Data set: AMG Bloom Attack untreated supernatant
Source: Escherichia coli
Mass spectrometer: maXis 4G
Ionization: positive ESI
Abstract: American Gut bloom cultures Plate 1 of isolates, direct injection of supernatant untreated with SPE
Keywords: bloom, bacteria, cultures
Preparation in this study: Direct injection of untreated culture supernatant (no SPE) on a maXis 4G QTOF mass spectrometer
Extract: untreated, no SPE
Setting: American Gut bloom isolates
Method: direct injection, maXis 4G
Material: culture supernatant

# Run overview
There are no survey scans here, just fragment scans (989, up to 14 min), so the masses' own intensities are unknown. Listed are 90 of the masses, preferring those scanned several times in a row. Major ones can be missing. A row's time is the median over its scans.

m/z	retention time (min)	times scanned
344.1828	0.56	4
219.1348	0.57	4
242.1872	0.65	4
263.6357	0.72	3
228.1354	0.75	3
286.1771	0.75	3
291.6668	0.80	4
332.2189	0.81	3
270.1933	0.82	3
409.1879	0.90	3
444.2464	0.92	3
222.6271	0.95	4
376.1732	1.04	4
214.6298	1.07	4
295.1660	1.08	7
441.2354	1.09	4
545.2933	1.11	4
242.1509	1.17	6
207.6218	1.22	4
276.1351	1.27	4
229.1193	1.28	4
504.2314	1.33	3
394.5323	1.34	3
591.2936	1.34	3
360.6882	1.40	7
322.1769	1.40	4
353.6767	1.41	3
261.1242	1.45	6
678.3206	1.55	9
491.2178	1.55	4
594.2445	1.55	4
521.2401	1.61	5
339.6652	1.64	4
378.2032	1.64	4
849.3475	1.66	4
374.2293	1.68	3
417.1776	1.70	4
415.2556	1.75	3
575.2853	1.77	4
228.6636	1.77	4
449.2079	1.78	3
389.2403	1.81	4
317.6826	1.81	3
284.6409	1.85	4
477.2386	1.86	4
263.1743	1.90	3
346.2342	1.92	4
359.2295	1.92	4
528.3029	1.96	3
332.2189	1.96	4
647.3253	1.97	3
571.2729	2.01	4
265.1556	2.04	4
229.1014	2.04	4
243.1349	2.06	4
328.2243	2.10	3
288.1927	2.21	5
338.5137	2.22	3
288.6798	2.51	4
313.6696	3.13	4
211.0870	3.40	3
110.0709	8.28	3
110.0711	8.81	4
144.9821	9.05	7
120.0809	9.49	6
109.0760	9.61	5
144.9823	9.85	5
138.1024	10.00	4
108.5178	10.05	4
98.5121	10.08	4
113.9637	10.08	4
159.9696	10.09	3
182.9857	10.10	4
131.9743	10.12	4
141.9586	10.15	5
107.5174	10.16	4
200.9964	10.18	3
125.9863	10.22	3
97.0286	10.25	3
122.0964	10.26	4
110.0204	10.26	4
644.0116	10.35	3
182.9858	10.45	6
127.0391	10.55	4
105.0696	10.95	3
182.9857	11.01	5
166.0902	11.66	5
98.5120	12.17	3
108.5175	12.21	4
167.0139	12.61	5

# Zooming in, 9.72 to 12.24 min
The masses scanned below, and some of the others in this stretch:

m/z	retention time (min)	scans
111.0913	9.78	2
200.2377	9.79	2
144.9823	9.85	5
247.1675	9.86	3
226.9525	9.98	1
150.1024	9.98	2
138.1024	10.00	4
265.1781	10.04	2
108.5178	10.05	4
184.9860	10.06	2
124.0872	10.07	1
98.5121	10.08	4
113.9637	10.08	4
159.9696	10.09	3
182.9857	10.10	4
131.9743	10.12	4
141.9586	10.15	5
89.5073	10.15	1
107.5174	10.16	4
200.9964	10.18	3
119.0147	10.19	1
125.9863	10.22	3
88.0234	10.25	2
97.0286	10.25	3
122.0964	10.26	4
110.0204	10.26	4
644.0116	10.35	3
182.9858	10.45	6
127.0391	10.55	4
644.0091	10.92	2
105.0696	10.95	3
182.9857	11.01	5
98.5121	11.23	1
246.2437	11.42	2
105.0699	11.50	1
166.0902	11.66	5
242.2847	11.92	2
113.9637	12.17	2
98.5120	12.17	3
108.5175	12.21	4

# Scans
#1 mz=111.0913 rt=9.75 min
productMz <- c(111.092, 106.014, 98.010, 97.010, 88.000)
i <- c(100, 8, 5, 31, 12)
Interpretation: Ion formula probably C6H11N2+. This scan alone may not settle the call.

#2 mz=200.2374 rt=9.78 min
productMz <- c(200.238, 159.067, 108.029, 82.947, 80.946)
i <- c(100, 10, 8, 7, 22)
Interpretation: The ion is C13H30N+.

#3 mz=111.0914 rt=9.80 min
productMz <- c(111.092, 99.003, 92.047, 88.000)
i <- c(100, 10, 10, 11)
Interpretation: Ion formula probably C6H11N2+.

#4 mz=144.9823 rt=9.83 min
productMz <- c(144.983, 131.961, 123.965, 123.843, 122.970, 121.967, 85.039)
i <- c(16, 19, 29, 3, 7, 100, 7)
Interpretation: Reads as inorganic or metal-containing ion. Estimated probability 0.80.

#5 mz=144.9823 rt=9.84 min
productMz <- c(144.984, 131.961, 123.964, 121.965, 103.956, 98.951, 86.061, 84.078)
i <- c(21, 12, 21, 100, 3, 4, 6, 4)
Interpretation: Reads as inorganic or metal-containing ion. Estimated probability 0.80.

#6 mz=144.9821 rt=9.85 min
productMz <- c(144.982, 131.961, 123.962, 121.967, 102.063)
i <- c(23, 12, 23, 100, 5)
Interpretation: Reads as inorganic or metal-containing ion. Estimated probability 0.80.

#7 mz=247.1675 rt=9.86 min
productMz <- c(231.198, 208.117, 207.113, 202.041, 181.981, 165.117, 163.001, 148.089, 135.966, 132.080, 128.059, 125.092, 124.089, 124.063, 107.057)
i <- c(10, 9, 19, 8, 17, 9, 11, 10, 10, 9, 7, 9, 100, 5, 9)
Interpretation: The ion is C12H19N6+. This scan alone may not settle the call. Some main peaks are unassigned, so the spectrum may be mixed.

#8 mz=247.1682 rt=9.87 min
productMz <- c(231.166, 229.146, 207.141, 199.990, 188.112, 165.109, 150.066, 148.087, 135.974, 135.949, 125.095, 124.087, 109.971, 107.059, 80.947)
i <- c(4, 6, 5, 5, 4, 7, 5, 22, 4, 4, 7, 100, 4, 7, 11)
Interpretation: Ion formula probably C12H19N6+. This scan alone may not settle the call. Estimated probability 0.88.
Peaks:
- 107.059: C6H7N2+
- 124.087: C6H10N3+
- 148.087: C8H10N3+ (C4H9N3 lost)

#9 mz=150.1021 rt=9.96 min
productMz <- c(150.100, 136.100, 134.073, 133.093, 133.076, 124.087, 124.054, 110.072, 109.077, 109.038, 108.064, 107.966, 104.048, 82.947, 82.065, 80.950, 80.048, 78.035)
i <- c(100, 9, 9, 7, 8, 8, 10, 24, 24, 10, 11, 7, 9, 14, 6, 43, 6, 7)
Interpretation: Precursor loses NH3 to 133.076. Small ions: 133.076 C8H9N2+, 109.077 C6H9N2+, 82.065 C5H8N+, 78.035 C5H4N+.

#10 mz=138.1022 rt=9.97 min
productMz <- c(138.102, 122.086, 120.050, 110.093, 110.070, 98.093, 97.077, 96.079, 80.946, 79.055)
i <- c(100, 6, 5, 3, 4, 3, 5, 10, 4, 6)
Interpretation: Ion formula probably C7H12N3+. This scan alone may not settle the call.

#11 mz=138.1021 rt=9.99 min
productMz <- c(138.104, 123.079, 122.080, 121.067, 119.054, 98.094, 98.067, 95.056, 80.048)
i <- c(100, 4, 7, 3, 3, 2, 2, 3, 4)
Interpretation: The ion is C7H12N3+. This scan alone may not settle the call.

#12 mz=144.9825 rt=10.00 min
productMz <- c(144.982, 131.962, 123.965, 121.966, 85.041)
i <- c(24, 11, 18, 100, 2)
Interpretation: Reads as inorganic or metal-containing ion. Estimated probability 0.80.

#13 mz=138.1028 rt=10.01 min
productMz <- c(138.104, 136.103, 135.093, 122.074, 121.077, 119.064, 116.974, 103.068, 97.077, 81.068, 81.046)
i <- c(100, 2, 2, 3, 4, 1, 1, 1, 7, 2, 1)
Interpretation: The ion is C7H12N3+. This scan alone may not settle the call.

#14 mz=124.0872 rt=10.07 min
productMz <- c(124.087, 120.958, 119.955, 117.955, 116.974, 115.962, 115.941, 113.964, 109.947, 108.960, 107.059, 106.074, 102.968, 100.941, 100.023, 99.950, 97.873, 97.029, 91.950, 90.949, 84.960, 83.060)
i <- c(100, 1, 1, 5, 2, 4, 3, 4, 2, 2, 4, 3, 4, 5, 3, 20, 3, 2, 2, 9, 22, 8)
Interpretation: Reads as inorganic or metal-containing ion. Estimated probability 0.80.

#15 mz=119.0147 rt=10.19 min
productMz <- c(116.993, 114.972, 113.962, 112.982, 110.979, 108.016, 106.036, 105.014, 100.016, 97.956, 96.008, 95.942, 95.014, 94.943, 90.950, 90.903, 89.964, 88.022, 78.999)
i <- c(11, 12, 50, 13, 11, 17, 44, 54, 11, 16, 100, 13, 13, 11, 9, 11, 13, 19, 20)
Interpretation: Not annotated.

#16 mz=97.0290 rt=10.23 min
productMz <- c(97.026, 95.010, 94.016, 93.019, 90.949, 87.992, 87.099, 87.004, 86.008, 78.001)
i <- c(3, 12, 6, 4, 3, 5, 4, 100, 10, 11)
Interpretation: Ion formula probably C5H5O2+. The call may need more than this one scan.

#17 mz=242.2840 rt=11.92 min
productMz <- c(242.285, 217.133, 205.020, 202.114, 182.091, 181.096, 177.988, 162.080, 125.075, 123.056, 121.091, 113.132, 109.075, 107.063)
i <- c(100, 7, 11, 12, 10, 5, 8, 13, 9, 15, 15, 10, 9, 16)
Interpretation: Ion formula probably C16H36N+. This scan alone may not settle the call.

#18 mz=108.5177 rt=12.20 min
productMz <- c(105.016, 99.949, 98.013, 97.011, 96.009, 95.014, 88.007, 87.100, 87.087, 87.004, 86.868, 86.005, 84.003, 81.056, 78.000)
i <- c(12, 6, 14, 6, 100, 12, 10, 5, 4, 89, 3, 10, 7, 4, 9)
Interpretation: No confident match or formula.

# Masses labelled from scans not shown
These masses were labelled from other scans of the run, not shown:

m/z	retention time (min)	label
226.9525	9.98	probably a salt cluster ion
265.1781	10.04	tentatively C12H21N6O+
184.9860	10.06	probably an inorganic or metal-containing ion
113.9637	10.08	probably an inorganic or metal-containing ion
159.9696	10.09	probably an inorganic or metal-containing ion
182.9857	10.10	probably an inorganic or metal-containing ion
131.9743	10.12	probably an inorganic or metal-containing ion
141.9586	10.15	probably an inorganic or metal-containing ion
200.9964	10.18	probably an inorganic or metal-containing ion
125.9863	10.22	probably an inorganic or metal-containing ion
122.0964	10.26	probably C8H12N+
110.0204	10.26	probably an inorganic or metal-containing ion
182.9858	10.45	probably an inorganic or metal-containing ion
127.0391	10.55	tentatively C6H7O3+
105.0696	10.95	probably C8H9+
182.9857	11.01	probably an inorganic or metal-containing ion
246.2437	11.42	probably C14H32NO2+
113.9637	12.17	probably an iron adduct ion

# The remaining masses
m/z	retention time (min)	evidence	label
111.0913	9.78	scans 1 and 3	tentatively C6H11N2+
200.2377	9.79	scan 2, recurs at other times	probably C13H30N+ (perhaps background, or a peak's tail)
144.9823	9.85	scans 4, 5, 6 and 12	probably an inorganic or metal-containing ion
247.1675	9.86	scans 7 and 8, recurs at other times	probably C12H19N6+ (the spectrum may be mixed) (perhaps background, or a peak's tail)
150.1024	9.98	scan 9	no label
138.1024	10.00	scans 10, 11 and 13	tentatively C7H12N3+
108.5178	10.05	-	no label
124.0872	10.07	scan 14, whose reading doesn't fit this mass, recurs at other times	no label (perhaps background, or a peak's tail)
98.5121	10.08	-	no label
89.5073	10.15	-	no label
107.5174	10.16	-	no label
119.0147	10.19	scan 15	no label
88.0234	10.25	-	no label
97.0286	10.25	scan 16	tentatively C5H5O2+
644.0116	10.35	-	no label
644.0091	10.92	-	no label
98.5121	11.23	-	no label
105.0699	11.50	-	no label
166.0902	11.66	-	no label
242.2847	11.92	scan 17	tentatively C16H36N+
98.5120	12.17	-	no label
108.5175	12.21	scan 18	no label